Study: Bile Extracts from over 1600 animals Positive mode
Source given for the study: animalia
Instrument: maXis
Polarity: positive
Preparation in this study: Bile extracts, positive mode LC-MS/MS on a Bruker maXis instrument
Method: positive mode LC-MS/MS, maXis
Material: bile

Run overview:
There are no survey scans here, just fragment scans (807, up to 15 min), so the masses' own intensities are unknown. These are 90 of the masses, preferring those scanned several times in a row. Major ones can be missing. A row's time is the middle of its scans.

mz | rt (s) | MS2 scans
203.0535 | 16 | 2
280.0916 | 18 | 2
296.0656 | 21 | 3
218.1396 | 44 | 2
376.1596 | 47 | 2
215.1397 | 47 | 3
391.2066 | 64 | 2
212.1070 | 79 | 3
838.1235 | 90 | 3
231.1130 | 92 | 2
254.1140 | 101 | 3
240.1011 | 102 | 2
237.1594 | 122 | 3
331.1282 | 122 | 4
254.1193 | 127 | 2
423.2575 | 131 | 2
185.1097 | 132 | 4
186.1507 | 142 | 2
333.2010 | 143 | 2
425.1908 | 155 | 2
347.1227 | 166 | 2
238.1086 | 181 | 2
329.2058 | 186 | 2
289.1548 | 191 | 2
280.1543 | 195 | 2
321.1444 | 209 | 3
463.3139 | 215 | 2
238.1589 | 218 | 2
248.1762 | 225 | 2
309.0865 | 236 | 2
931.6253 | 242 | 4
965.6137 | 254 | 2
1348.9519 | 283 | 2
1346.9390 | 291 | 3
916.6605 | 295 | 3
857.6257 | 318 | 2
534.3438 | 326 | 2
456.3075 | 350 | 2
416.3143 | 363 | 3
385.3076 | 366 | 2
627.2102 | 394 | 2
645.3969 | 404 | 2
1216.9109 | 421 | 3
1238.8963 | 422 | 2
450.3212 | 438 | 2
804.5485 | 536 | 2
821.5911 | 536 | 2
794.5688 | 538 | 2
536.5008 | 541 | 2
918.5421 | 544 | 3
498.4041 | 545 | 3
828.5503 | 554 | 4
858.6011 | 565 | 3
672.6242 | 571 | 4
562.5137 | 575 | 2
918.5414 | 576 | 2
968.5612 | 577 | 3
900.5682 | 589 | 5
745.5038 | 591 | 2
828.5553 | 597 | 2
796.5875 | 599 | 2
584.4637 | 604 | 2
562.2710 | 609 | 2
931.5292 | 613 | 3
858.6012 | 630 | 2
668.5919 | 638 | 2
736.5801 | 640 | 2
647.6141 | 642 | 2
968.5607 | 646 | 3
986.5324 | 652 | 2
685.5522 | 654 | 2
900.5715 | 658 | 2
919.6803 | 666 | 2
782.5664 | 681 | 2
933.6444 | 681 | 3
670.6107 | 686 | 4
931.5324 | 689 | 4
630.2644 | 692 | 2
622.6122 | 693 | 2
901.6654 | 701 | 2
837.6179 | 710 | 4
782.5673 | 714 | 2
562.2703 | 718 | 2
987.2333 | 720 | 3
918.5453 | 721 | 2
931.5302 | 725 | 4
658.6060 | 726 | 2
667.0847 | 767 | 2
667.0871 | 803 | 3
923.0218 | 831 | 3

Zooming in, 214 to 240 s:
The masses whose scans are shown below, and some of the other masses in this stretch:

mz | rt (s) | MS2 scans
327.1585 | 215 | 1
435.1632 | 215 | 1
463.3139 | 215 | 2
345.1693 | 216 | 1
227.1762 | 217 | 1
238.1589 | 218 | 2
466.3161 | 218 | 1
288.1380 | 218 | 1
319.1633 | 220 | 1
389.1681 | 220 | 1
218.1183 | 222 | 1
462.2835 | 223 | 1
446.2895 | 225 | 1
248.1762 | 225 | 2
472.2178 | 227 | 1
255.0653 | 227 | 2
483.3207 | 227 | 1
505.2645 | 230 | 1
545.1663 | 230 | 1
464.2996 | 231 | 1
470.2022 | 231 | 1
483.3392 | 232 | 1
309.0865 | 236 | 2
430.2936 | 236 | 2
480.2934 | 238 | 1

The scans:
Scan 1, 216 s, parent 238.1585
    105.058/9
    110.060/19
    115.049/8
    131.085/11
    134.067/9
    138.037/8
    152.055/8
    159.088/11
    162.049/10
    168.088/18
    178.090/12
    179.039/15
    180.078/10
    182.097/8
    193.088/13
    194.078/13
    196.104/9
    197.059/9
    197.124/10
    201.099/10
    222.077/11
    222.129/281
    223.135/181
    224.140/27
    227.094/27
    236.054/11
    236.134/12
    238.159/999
C17H20N+; most likely C17H19N as [M+H]+. No structure assigned.
Peak formulas, by exact mass:
238.159: precursor
222.129: C16H16N+ (loss of CH4)

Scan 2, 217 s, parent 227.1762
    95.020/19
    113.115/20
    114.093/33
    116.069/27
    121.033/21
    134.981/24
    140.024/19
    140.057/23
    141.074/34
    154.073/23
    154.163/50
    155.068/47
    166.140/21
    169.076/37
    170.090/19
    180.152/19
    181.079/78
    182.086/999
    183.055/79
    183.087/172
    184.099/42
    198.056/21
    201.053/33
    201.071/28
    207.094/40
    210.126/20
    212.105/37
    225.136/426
Tentative composition C12H23N2O2+. A better scan would help confirm this. Much of the strong signal is not assigned to this ion.

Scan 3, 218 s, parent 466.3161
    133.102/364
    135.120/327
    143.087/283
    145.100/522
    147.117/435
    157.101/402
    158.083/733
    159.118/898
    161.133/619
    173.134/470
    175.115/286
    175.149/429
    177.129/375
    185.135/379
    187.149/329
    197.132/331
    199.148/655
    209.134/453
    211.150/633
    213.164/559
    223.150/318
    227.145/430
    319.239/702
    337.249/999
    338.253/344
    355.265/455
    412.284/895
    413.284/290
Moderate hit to glycocholic acid, CC(CCC(=O)NCC(=O)O)C1CCC2C3C(O)CC4CC(O)CCC4(C)C3CC(O)C12C; C26H43NO6 as [M+H]+. The formula is firmer than the structure. Compound class: Steroids and steroid derivatives.
Peak formulas, by exact mass:
227.145: C16H19O+
223.150: C17H19+
213.164: C16H21+
211.150: C16H19+
209.134: C16H17+
199.148: C15H19+
187.149: C14H19+
173.134: C13H17+
161.133: C12H17+
159.118: C12H15+
158.083: C7H12NO3+
147.117: C11H15+
143.087: C11H11+
133.102: C10H13+

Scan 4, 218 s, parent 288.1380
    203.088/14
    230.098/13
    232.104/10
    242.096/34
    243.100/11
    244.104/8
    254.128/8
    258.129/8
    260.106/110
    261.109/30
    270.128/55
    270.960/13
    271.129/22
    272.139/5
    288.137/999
Tentative composition C20H18NO+.
Peak formulas, by exact mass:
288.137: precursor
270.128: C20H16N+ (loss of H2O)
260.106: C18H14NO+ (loss of C2H4)
258.129: C19H16N+ (loss of CH2O)
242.096: C18H12N+ (loss of C2H6O)
230.098: C17H12N+ (loss of C3H6O)
203.088: C16H11+ (loss of C4H7NO)

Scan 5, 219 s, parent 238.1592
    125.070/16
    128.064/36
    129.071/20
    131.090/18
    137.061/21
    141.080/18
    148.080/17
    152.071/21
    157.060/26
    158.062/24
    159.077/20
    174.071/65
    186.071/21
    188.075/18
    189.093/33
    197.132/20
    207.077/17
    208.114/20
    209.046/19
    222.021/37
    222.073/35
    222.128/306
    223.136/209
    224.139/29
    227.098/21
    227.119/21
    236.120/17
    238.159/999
C17H20N+; most likely C17H19N as [M+H]+. No structure assigned.
Candidates for C17H19N [M+H]+, with the chance of each:
1,4,5,8,9-pentamethylcarbazole, Cc1ccc(C)c2c1c1c(C)ccc(C)c1n2C, p=0.10
something else, p=0.90
Peak formulas, by exact mass:
238.159: precursor
222.128: C16H16N+ (loss of CH4)
208.114: C15H14N+ (loss of C2H6)
197.132: C15H17+ (loss of C2H3N)
129.071: C10H9+ (loss of C7H11N)

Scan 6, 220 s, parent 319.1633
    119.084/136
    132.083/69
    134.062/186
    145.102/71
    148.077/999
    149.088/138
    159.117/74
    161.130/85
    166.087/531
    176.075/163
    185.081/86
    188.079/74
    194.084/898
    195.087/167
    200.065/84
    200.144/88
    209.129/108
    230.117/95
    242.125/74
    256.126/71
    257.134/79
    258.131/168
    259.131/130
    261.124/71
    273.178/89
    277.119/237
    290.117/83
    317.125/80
C17H23N2O4+; most likely C17H22N2O4 as [M+H]+. No structure assigned. A better scan would help confirm this.
Peak formulas, by exact mass:
277.119: C14H17N2O4+ (loss of C3H6)
261.124: C14H17N2O3+ (loss of C3H6O)
230.117: C14H16NO2+ (loss of C3H7NO2)
209.129: C11H17N2O2+ (loss of C6H6O2)
200.144: C14H18N+ (loss of C3H5NO4)
185.081: C9H13O4+ (loss of C8H10N2)
166.087: C9H12NO2+ (loss of C8H11NO2)
161.130: C7H17N2O2+ (loss of C10H6O2)
159.117: C12H15+ (loss of C5H8N2O4)
148.077: C9H10NO+ (loss of C8H13NO3)
145.102: C11H13+ (loss of C6H10N2O4)
134.062: C8H8NO+ (loss of C9H15NO3)

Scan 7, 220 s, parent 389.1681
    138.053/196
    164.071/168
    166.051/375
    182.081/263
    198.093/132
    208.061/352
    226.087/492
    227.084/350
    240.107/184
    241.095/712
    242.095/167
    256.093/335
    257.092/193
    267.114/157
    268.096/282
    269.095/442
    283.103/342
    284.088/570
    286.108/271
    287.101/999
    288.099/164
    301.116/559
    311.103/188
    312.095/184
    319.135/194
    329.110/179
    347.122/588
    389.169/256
Tentative composition C20H25N2O6+.
Peak formulas, by exact mass:
389.169: precursor
311.103: C17H15N2O4+
286.108: C16H16NO4+ (loss of C4H9NO2)
269.095: C15H13N2O3+ (loss of C5H12O3)
268.096: C16H14NO3+ (loss of C4H11NO3)
267.114: C16H15N2O2+ (loss of C4H10O4)
257.092: C14H13N2O3+ (loss of C6H12O3)
227.084: C13H11N2O2+ (loss of C7H14O4)
226.087: C14H12NO2+ (loss of C6H13NO4)
208.061: C10H10NO4+ (loss of C10H15NO2)
198.093: C13H12NO+ (loss of C7H13NO5)
182.081: C9H12NO3+
166.051: C8H8NO3+
164.071: C9H10NO2+

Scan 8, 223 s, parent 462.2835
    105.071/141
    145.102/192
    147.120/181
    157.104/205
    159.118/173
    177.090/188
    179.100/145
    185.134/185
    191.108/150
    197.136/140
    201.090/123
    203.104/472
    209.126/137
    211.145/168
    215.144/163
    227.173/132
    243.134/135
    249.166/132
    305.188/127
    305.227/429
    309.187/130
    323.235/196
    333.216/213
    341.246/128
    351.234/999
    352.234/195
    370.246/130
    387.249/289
Ion formula C26H40NO6+; adduct and structure open. A better scan would help confirm this.

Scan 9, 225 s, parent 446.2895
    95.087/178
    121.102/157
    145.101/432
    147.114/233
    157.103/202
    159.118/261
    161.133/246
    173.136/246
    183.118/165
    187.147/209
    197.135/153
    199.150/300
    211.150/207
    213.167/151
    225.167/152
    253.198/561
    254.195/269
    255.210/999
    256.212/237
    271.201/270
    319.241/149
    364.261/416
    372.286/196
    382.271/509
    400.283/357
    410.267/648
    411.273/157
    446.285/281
Tentative composition C26H40NO5+.
Peak formulas, by exact mass:
400.283: C25H38NO3+ (loss of CH2O2)
319.241: C24H31+
255.210: C19H27+ (loss of C7H13NO5)
253.198: C19H25+ (loss of C7H15NO5)
225.167: C17H21+
211.150: C16H19+
199.150: C15H19+
197.135: C15H17+
183.118: C14H15+
161.133: C12H17+
159.118: C12H15+
157.103: C12H13+
145.101: C11H13+
121.102: C9H13+
95.087: C7H11+

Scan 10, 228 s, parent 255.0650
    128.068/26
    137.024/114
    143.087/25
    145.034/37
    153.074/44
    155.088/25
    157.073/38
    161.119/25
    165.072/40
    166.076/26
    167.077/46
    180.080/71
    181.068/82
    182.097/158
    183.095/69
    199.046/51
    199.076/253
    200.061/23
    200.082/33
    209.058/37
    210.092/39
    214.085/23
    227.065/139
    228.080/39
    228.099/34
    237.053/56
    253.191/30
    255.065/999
Ion formula C15H11O4+; adduct and structure open.

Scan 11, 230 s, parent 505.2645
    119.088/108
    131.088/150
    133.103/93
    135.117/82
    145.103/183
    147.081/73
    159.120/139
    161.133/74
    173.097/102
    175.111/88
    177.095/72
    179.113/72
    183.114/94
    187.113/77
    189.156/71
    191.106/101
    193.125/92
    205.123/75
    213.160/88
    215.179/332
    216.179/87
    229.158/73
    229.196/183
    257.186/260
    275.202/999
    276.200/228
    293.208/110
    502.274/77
Tentative composition C25H37N4O7+. The call may need more than this one scan.
Peak formulas, by exact mass:
293.208: C13H29N2O5+
275.202: C18H27O2+
257.186: C13H25N2O3+
229.196: C17H25+
213.160: C11H21N2O2+
205.123: C13H17O2+
193.125: C12H17O2+
187.113: C13H15O+
183.114: C9H15N2O2+
179.113: C5H15N4O3+
173.097: C12H13O+
161.133: C12H17+
147.081: C10H11O+
135.117: C10H15+
133.103: C10H13+

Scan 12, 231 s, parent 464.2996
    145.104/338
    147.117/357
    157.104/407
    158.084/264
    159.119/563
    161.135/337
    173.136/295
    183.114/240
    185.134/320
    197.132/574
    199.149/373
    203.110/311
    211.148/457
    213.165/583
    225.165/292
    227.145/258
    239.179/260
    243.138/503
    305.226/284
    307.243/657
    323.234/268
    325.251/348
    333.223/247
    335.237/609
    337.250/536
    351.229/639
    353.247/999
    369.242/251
C26H42NO6+; most likely C26H41NO6 as [M+H]+. No structure assigned. Class: Steroids and steroid derivatives.
Candidates for C26H41NO6 [M+H]+, with the chance of each:
CC(CCC(=O)NCC(=O)O)C1CCC2C3C(O)CC4CC(O)CCC4(C)C3CC(=O)C12C (in silico), p=0.18
something else, p=0.82
Peak formulas, by exact mass:
369.242: C24H33O3+
353.247: C24H33O2+
335.237: C24H31O+
333.223: C24H29O+
307.243: C23H31+
305.226: C23H29+
243.138: C16H19O2+
239.179: C18H23+
227.145: C16H19O+
225.165: C17H21+
213.165: C16H21+
211.148: C16H19+
199.149: C15H19+
197.132: C15H17+
185.134: C14H17+
159.119: C12H15+
147.117: C11H15+

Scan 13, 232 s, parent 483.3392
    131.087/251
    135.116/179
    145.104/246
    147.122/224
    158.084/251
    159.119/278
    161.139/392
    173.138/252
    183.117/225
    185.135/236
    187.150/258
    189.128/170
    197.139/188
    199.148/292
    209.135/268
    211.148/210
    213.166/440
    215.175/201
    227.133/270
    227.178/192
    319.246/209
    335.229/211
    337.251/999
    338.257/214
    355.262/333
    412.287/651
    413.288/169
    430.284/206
Tentative composition C26H47N2O6+. Class: Steroids and steroid derivatives.
Candidates for C26H43NO6 [M+NH4]+, with the chance of each:
glycohyocholic acid, CC(CCC(=O)NCC(=O)O)C1CCC2C3C(O)C(O)C4CC(O)CCC4(C)C3CCC12C, p=0.18
glycocholic acid, CC(CCC(=O)NCC(=O)O)C1CCC2C3C(O)CC4CC(O)CCC4(C)C3CC(O)C12C, p=0.06
CC(CCC(=O)NCC(=O)O)C1CCC2C3CC(O)C4CC(O)CCC4(C)C3CC(O)C12C, p=0.03
something else, p=0.73
Peak formulas, by exact mass:
412.287: C26H38NO3+
338.257: C16H36NO6+ (loss of C10H11N)
337.251: C19H33N2O3+ (loss of C7H14O3)
319.246: C24H31+
227.178: C12H23N2O2+
215.175: C11H23N2O2+
213.166: C16H21+
211.148: C16H19+
209.135: C16H17+
199.148: C15H19+
189.128: C13H17O+
187.150: C14H19+
183.117: C14H15+
131.087: C10H11+

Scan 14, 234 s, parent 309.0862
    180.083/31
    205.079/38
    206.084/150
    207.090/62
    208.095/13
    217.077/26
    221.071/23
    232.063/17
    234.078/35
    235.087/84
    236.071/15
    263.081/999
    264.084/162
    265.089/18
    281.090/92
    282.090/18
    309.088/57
[M+H]+ of C17H12N2O4, probably Flazin, O=C(O)c1cc2c([nH]c3ccccc32)c(-c2ccc(CO)o2)n1. Class: Harmala alkaloids.
Candidates for C17H12N2O4 [M+H]+, with the chance of each:
Flazin, O=C(O)c1cc2c([nH]c3ccccc32)c(-c2ccc(CO)o2)n1, p=0.81
something else, p=0.19
Peak formulas, by exact mass:
309.088: precursor
263.081: C16H11N2O2+ (loss of CH2O2)
235.087: C15H11N2O+ (loss of C2H2O3)

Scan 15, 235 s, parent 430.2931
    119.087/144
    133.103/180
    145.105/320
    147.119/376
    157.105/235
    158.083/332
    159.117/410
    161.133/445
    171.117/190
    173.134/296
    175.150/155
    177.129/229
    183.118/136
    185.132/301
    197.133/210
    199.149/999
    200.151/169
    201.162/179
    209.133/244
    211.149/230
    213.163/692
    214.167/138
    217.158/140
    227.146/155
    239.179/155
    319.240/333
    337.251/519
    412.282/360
[M+H-2H2O]+ of C26H43NO6; best candidate, uncertain: glycohyocholic acid, CC(CCC(=O)NCC(=O)O)C1CCC2C3C(O)C(O)C4CC(O)CCC4(C)C3CCC12C. Class: Steroids and steroid derivatives.
Candidates for C26H43NO6 [M+H-2H2O]+, with the chance of each:
glycohyocholic acid, CC(CCC(=O)NCC(=O)O)C1CCC2C3C(O)C(O)C4CC(O)CCC4(C)C3CCC12C, p=0.56
something else, p=0.44
Peak formulas, by exact mass:
239.179: C18H23+ (loss of C8H17NO4)
227.146: C16H19O+
217.158: C15H21O+
213.163: C16H21+
211.149: C16H19+
209.133: C16H17+
199.149: C15H19+
197.133: C15H17+
185.132: C14H17+
183.118: C14H15+
177.129: C12H17O+
175.150: C13H19+
173.134: C13H17+
171.117: C13H15+
161.133: C12H17+
159.117: C12H15+
158.083: C7H12NO3+
147.119: C11H15+
119.087: C9H11+

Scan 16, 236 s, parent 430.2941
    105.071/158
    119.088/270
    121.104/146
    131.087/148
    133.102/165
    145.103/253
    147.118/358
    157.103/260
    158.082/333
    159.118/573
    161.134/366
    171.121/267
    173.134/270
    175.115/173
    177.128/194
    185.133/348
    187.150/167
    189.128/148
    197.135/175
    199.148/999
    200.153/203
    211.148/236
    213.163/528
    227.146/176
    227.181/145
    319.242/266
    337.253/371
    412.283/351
Ion formula C26H40NO4+; adduct and structure open. Class: Steroids and steroid derivatives.
Peak formulas, by exact mass:
412.283: C26H38NO3+ (loss of H2O)
337.253: C24H33O+ (loss of C2H7NO3)
319.242: C24H31+
227.181: C17H23+
227.146: C16H19O+
213.163: C16H21+
211.148: C16H19+
199.148: C15H19+
197.135: C15H17+
189.128: C13H17O+
187.150: C14H19+
185.133: C14H17+
177.128: C12H17O+
173.134: C13H17+
161.134: C12H17+
159.118: C12H15+
158.082: C7H12NO3+
157.103: C12H13+
147.118: C11H15+
145.103: C11H13+
133.102: C10H13+
131.087: C10H11+
105.071: C8H9+

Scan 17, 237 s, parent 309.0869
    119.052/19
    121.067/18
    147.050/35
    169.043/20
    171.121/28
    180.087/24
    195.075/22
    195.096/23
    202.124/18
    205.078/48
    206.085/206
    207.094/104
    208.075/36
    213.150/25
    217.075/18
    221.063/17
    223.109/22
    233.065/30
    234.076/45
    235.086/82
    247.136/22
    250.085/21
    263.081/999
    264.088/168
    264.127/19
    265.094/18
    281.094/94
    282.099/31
[M+H]+ of C17H12N2O4, probably Flazin, O=C(O)c1cc2c([nH]c3ccccc32)c(-c2ccc(CO)o2)n1. Class: Harmala alkaloids.
Candidates for C17H12N2O4 [M+H]+, with the chance of each:
Flazin, O=C(O)c1cc2c([nH]c3ccccc32)c(-c2ccc(CO)o2)n1, p=0.80
something else, p=0.20
Peak formulas, by exact mass:
281.094: C16H13N2O3+ (loss of CO)
263.081: C16H11N2O2+ (loss of CH2O2)
207.094: C14H11N2+ (loss of C3H2O4)
205.078: C14H9N2+ (loss of C3H4O4)

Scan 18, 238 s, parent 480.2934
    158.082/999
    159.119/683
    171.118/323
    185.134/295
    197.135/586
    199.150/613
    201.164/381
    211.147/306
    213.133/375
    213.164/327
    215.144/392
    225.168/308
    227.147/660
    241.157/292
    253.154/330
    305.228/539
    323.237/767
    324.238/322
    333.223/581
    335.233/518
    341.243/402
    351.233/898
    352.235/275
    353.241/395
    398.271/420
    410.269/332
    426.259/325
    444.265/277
Tentative composition C26H42NO7+.
Peak formulas, by exact mass:
398.271: C25H36NO3+
351.233: C24H31O2+
333.223: C24H29O+
323.237: C23H31O+
305.228: C23H29+
215.144: C15H19O+
213.164: C16H21+
211.147: C16H19+
201.164: C15H21+
199.150: C15H19+
197.135: C15H17+
185.134: C14H17+
171.118: C13H15+
158.082: C7H12NO3+

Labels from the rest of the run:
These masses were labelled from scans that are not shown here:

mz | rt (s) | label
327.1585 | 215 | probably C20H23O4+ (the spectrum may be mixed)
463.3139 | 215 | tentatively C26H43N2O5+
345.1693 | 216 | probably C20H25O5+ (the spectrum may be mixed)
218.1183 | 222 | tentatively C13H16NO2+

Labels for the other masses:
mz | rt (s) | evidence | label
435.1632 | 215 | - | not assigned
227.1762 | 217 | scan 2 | tentatively C12H23N2O2+ (the spectrum may be mixed)
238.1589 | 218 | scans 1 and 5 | probably C17H19N [M+H]+
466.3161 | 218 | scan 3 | tentatively glycocholic acid or an isomer, C26H43NO6 [M+H]+
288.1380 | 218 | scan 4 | tentatively C20H18NO+
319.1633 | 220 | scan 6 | probably C17H22N2O4 [M+H]+
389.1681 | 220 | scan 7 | tentatively C20H25N2O6+
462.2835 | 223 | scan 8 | probably C26H40NO6+
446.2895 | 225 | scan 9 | tentatively C26H40NO5+
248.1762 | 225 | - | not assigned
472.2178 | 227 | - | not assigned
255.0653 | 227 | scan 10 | probably C15H11O4+
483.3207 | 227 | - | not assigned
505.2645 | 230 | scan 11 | tentatively C25H37N4O7+
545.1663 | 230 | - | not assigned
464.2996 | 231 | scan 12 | probably C26H41NO6 [M+H]+
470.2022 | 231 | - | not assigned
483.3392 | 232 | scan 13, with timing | probably [M+NH4]+ of the molecule that gives 430.2936 (tentatively glycohyocholic acid)
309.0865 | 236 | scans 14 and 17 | likely Flazin, C17H12N2O4 [M+H]+
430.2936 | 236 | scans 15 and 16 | tentatively glycohyocholic acid, C26H43NO6 [M+H-2H2O]+
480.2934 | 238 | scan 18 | tentatively C26H42NO7+

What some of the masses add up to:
- At 236 s, 2 masses probably come from one molecule, tentatively glycohyocholic acid (C26H43NO6): 430.2936 [M+H-2H2O]+ and 483.3392 [M+NH4]+.